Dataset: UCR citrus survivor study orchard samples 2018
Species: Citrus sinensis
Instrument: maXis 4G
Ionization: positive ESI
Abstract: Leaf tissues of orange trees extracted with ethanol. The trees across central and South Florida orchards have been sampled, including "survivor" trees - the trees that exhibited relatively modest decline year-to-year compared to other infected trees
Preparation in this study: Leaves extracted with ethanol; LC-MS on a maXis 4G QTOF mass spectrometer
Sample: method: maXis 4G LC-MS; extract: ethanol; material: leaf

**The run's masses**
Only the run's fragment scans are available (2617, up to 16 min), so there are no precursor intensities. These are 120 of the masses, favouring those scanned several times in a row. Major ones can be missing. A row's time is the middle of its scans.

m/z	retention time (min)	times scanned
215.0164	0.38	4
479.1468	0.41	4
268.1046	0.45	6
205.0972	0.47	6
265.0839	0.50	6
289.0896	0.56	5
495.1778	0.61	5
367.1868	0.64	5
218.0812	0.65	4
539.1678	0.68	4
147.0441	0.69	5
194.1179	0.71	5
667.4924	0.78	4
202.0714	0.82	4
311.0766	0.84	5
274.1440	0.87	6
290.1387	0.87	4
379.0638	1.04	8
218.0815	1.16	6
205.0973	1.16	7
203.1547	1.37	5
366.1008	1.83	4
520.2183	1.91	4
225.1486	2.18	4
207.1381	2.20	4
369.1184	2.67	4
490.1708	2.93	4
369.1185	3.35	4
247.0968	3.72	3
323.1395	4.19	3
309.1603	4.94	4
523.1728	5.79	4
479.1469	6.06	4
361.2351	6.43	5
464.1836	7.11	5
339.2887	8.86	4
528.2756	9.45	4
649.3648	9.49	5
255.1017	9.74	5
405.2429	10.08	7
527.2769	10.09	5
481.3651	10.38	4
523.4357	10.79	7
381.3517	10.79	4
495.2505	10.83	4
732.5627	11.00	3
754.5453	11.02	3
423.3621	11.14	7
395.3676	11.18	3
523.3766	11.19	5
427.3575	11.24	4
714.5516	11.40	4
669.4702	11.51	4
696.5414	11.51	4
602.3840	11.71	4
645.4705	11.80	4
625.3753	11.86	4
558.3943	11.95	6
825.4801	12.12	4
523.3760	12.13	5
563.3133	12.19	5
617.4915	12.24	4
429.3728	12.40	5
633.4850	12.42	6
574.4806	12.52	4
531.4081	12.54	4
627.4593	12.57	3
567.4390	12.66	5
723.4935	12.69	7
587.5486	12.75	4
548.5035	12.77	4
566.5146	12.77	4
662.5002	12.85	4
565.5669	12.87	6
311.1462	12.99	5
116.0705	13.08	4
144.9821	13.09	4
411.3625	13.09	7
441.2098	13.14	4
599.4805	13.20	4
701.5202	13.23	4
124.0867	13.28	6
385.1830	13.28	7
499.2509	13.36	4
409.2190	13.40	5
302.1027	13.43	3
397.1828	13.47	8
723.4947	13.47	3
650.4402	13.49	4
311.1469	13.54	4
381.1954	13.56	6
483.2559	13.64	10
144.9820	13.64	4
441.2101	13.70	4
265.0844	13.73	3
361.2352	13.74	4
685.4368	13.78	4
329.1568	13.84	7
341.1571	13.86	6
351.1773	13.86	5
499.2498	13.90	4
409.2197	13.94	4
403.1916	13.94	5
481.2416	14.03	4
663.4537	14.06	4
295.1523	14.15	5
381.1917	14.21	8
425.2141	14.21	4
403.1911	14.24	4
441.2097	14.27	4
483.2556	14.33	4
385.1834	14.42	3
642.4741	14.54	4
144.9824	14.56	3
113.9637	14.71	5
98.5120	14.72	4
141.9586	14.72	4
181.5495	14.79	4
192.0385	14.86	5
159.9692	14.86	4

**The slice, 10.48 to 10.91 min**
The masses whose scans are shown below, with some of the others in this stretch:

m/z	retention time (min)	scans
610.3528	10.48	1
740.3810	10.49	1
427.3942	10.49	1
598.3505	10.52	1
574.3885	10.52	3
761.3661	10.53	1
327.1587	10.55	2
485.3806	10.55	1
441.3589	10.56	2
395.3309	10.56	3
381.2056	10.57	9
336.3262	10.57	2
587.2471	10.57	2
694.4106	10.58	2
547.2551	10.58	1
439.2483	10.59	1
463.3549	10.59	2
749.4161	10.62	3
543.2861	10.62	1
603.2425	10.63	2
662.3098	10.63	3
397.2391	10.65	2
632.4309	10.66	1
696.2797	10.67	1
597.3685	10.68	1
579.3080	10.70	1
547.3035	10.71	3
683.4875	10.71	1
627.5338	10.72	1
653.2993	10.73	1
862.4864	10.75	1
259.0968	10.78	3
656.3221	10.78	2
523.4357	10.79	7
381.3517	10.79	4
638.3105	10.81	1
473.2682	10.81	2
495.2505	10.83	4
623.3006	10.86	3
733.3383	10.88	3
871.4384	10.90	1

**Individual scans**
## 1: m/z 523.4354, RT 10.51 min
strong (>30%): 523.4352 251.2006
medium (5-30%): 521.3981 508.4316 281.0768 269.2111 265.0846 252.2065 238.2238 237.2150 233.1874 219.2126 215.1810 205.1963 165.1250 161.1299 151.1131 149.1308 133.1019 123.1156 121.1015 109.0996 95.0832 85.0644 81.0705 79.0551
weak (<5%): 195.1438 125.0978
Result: Small ions: 133.1019 C10H13+, 121.1015 C9H13+, 81.0705 C6H9+, 79.0551 C6H7+.

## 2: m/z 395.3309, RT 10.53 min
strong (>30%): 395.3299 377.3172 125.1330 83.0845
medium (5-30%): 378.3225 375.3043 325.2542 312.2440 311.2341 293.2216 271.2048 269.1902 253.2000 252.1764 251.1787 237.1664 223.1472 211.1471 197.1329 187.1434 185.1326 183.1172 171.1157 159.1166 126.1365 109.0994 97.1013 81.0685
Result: The ion is C28H43O+. (p = 1.00).
Fragment ions: 395.3299 precursor | 325.2542 C23H33O+ | 312.2440 C22H32O+• | 271.2048 C19H27O+ | 269.1902 C19H25O+ | 251.1787 C19H23+ | 223.1472 C17H19+ | 211.1471 C16H19+ | 197.1329 C15H17+ | 185.1326 C14H17+ | 183.1172 C14H15+ | 171.1157 C13H15+ | 159.1166 C12H15+ | 125.1330 C9H17+ | 97.1013 C7H13+ | 83.0845 C6H11+

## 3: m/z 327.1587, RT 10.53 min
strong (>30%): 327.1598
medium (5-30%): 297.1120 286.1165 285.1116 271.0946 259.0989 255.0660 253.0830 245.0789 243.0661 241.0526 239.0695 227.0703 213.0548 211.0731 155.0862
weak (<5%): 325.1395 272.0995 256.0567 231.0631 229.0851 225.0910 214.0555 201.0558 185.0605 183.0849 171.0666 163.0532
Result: Ion C20H23O4+, likely [M+H]+ of C20H22O4; structure open. (p = 0.94).
Fragment ions: 327.1598 precursor | 297.1120 C18H17O4+ | 285.1116 C17H17O4+ | 271.0946 C16H15O4+ | 255.0660 C15H11O4+ | 243.0661 C14H11O4+ | 239.0695 C15H11O3+ | 229.0851 C14H13O3+ | 227.0703 C14H11O3+ | 225.0910 C15H13O2+ | 213.0548 C13H9O3+ | 185.0605 C12H9O2+ | 163.0532 C13H7+ | 155.0862 C12H11+
Possible structures for C20H22O4 [M+H]+ (probability): 0.29 Dentatin, C=CC(C)(C)c1c2c(c(OC)c3ccc(=O)oc13)C=CC(C)(C)O2 | 0.17 C=CC(C)(C)c1c(OC)c2c(c3ccc(=O)oc13)OC(C)(C)C=C2 | 0.54 none of these

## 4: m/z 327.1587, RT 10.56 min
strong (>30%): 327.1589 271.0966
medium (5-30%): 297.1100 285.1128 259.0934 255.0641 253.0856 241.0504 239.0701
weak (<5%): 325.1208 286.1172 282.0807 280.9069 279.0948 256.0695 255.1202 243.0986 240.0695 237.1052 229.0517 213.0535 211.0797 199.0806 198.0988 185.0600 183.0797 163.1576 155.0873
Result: Ion C20H23O4+, likely [M+H]+ of C20H22O4; structure open. (p = 0.95).
Fragment ions: 327.1589 precursor | 297.1100 C18H17O4+ | 285.1128 C17H17O4+ | 271.0966 C16H15O4+ | 255.0641 C15H11O4+ | 253.0856 C16H13O3+ | 241.0504 C14H9O4+ | 239.0701 C15H11O3+ | 213.0535 C13H9O3+ | 185.0600 C12H9O2+ | 183.0797 C13H11O+
Possible structures for C20H22O4 [M+H]+ (probability): 0.29 Dentatin, C=CC(C)(C)c1c2c(c(OC)c3ccc(=O)oc13)C=CC(C)(C)O2 | 0.17 C=CC(C)(C)c1c(OC)c2c(c3ccc(=O)oc13)OC(C)(C)C=C2 | 0.54 none of these

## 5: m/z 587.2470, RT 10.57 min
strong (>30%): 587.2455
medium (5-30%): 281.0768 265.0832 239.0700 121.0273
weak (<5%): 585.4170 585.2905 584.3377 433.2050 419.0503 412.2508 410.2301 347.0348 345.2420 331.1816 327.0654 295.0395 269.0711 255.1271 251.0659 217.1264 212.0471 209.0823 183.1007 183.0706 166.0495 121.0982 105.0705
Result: Small ions: 105.0705 C8H9+.

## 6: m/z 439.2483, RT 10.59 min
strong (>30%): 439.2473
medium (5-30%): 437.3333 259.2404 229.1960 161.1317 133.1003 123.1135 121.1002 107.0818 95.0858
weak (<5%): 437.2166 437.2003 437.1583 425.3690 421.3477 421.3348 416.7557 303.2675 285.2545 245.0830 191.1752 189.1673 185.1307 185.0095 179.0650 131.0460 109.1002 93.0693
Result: Small ions: 161.1317 C12H17+, 95.0858 C7H11+, 93.0693 C7H9+.

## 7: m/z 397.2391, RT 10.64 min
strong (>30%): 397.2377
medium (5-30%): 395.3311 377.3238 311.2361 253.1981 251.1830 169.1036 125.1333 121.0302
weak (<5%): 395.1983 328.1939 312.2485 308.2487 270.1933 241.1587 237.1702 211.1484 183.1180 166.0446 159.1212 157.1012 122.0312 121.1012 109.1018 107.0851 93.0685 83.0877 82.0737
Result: Small ions: 157.1012 C12H13+, 125.1333 C9H17+, 121.1012 C9H13+, 109.1018 C8H13+, 107.0851 C8H11+.

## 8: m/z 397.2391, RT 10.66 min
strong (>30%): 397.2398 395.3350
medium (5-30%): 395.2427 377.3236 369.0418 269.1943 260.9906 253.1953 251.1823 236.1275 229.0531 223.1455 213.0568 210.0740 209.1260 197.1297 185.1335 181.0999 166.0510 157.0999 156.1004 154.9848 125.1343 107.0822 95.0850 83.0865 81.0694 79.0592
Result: Precursor loses C6H10O4 to 251.1823. Small ions: 95.0850 C7H11+, 83.0865 C6H11+, 81.0694 C6H9+.

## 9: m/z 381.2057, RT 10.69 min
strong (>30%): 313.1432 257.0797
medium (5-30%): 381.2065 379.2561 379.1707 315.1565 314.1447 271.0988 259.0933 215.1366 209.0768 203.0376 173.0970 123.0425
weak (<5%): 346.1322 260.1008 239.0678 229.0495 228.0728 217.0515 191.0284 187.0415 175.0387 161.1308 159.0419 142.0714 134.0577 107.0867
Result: Ion formula probably C22H30NaO4+. A better scan would help confirm this.

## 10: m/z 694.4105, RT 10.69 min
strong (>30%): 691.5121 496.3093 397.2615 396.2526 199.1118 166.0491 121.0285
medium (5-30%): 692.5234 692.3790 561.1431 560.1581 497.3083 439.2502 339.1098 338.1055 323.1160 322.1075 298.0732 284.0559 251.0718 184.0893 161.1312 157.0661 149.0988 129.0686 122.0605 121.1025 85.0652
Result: Small ions: 122.0605 C7H8NO+, 85.0652 C5H9O+.

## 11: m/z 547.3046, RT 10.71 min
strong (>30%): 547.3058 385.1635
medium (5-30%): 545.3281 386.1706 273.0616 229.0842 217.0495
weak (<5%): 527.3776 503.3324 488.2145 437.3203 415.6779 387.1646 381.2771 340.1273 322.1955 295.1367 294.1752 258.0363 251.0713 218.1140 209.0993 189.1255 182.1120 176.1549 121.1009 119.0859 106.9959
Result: Small ions: 121.1009 C9H13+, 119.0859 C9H11+.

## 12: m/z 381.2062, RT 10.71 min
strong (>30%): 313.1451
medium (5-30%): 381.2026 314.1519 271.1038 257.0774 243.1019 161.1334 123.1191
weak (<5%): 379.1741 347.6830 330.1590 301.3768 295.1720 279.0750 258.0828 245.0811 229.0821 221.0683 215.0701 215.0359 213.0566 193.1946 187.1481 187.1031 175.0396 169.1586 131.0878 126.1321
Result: Ion formula probably C24H29O4+. (p = 0.60).
Fragment ions: 381.2026 precursor | 314.1519 C19H22O4+• | 313.1451 C19H21O4+ | 243.1019 C15H15O3+ | 215.0701 C13H11O3+ | 161.1334 C12H17+
Possible structures for C24H28O4 [M+H]+ (probability): 0.14 Ponfolin, C=CC(C)(C)Oc1c2c(c(C(C)(C)C=C)c3oc(=O)ccc13)OC(C)(C)C=C2 | 0.86 none of these

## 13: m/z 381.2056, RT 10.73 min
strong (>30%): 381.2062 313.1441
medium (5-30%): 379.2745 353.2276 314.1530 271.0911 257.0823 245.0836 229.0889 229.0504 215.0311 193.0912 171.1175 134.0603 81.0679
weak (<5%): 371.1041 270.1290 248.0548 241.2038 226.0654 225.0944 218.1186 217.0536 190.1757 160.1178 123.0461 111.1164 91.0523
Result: Ion formula probably C22H30NaO4+. A better scan would help confirm this.

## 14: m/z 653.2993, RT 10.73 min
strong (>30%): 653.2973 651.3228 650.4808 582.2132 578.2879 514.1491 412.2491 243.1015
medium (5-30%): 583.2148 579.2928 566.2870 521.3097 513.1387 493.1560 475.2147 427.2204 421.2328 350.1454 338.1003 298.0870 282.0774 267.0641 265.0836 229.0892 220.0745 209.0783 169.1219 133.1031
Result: Ion formula probably C37H41N4O7+. A better scan would help confirm this. (p = 0.79).
Fragment ions: 653.2973 precursor | 582.2132 C32H30N4O7+• | 514.1491 C27H22N4O7+• | 513.1387 C27H21N4O7+ | 421.2328 C22H33N2O6+ | 412.2491 C25H34NO4+ | 350.1454 C17H22N2O6+• | 298.0870 C20H12NO2+ | 282.0774 C16H12NO4+ | 267.0641 C16H11O4+ | 265.0836 C15H11N3O2+• | 243.1015 C15H15O3+ | 220.0745 C15H10NO+ | 209.0783 C9H11N3O3+• | 169.1219 C10H17O2+
Possible structures for C37H40N4O7 [M+H]+ (probability): 0.15 Haplophytine, COc1c(C23CCN(C)C4(CCC(=O)N4c4c(O)cccc42)C3=O)cc2c(c1OC)N(C)C1C=CC34CCCN5CCC21C53OC(=O)C4 | 0.05 COc1c(C23CCN(C)C45CCC(=O)N(c6c(O)cccc62)C34O5)cc2c(c1OC)N(C)C1C=CC34CCCN5CCC21C53OC(=O)C4 | 0.80 none of these

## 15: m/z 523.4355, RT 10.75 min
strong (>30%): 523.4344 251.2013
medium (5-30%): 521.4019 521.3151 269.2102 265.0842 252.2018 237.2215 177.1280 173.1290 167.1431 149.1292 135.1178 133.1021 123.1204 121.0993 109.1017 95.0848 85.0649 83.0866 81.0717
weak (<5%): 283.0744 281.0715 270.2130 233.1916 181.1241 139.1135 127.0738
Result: Ranked ion formulas (unconfirmed): C32H59O5+, score 0.62. The first would be C32H58O5 as [M+H]+. Under C32H59O5+: assigned product ions: 269.2102 C16H29O3+, 251.2013 C16H27O2+, 237.2215 C16H29O+, 177.1280 C12H17O+, 167.1431 C11H19O+, 135.1178 C10H15+, 133.1021 C10H13+, 109.1017 C8H13+, 95.0848 C7H11+, 85.0649 C5H9O+.

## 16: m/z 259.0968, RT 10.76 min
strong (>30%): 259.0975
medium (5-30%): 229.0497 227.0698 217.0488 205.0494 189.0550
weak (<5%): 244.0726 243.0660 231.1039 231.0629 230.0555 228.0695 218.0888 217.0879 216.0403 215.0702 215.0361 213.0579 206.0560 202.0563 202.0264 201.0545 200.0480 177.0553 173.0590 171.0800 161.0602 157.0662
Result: The ion is C15H15O4+. (p = 1.00).
Fragment ions: 259.0975 precursor | 244.0726 C14H12O4+• | 243.0660 C14H11O4+ | 229.0497 C13H9O4+ | 227.0698 C14H11O3+ | 217.0488 C12H9O4+ | 215.0702 C13H11O3+ | 205.0494 C11H9O4+ | 202.0264 C11H6O4+• | 201.0545 C12H9O3+ | 189.0550 C11H9O3+ | 177.0553 C10H9O3+ | 171.0800 C12H11O+ | 161.0602 C10H9O2+

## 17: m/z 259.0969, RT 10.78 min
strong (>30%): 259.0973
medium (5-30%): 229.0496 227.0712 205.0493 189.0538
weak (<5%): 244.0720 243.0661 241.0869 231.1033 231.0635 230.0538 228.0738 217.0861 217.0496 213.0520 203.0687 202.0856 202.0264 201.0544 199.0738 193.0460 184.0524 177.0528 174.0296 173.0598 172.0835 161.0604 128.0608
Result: The ion is C15H15O4+. (p = 1.00). Likely class: Coumarins and derivatives.
Fragment ions: 259.0973 precursor | 244.0720 C14H12O4+• | 243.0661 C14H11O4+ | 241.0869 C15H13O3+ | 231.0635 C13H11O4+ | 229.0496 C13H9O4+ | 227.0712 C14H11O3+ | 217.0861 C13H13O3+ | 217.0496 C12H9O4+ | 205.0493 C11H9O4+ | 202.0264 C11H6O4+• | 201.0544 C12H9O3+ | 189.0538 C11H9O3+ | 173.0598 C11H9O2+ | 161.0604 C10H9O2+

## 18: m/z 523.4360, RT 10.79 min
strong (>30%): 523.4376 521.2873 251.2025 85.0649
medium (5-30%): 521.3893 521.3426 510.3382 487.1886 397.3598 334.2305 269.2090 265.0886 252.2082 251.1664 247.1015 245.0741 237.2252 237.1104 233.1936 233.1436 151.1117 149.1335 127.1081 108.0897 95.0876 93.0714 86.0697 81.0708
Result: Small ions: 81.0708 C6H9+.

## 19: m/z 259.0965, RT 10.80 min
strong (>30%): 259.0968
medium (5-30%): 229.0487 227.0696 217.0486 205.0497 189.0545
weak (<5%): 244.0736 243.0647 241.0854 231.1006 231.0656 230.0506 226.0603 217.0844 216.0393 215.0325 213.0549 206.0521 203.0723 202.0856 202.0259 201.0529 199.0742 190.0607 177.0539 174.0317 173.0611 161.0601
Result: The ion is C15H15O4+. (p = 1.00). Likely class: Coumarins and derivatives.
Fragment ions: 259.0968 precursor | 244.0736 C14H12O4+• | 243.0647 C14H11O4+ | 241.0854 C15H13O3+ | 231.0656 C13H11O4+ | 229.0487 C13H9O4+ | 227.0696 C14H11O3+ | 217.0844 C13H13O3+ | 217.0486 C12H9O4+ | 215.0325 C12H7O4+ | 213.0549 C13H9O3+ | 205.0497 C11H9O4+ | 199.0742 C13H11O2+ | 189.0545 C11H9O3+ | 177.0539 C10H9O3+ | 161.0601 C10H9O2+

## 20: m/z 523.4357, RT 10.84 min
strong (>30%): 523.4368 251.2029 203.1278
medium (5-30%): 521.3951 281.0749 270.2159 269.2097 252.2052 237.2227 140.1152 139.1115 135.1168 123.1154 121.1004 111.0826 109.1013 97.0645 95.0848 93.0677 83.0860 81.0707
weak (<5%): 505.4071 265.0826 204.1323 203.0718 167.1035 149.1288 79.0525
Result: Small ions: 135.1168 C10H15+, 121.1004 C9H13+, 109.1013 C8H13+, 95.0848 C7H11+, 83.0860 C6H11+, 81.0707 C6H9+.

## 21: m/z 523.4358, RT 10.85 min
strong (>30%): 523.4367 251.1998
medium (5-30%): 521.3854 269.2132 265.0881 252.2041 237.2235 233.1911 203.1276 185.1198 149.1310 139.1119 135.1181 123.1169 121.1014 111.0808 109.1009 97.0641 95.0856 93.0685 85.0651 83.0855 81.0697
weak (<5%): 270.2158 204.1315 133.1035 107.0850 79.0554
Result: Small ions: 139.1119 C9H15O+, 123.1169 C9H15+, 121.1014 C9H13+, 111.0808 C7H11O+, 109.1009 C8H13+, 95.0856 C7H11+, 85.0651 C5H9O+, 83.0855 C6H11+, 81.0697 C6H9+.

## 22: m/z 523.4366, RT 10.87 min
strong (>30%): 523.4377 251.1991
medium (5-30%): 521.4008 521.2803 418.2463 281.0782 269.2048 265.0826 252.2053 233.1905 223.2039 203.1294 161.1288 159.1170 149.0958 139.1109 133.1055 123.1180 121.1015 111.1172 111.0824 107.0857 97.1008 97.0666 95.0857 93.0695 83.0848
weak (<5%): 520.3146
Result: Small ions: 159.1170 C12H15+, 121.1015 C9H13+, 111.1172 C8H15+, 107.0857 C8H11+, 97.1008 C7H13+, 95.0857 C7H11+, 93.0695 C7H9+, 83.0848 C6H11+.

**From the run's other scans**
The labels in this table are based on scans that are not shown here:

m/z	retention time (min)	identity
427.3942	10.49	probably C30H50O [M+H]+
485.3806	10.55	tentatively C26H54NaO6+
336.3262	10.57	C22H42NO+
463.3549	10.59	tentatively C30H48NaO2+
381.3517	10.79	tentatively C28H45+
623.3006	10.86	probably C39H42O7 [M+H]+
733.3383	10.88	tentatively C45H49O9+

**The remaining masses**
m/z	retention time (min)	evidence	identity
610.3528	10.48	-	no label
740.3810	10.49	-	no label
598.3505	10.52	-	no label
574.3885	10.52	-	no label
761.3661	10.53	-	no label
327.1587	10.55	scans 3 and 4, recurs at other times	probably C20H22O4 [M+H]+ (perhaps background, or a peak's tail)
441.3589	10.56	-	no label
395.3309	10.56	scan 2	C28H43O+
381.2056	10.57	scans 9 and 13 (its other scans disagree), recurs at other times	tentatively C22H30NaO4+ (perhaps background, or a peak's tail)
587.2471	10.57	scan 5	no label
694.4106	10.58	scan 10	no label
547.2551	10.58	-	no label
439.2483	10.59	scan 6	no label
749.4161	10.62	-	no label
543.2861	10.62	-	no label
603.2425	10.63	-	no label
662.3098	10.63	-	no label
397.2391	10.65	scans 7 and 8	no label
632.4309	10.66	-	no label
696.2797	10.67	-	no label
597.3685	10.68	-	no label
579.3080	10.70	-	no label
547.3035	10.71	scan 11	no label
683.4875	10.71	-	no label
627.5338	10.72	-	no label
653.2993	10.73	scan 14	tentatively C37H41N4O7+
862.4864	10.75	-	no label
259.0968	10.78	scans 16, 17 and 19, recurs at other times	C15H15O4+ (perhaps background, or a peak's tail)
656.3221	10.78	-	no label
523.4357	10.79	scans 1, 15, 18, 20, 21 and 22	no label
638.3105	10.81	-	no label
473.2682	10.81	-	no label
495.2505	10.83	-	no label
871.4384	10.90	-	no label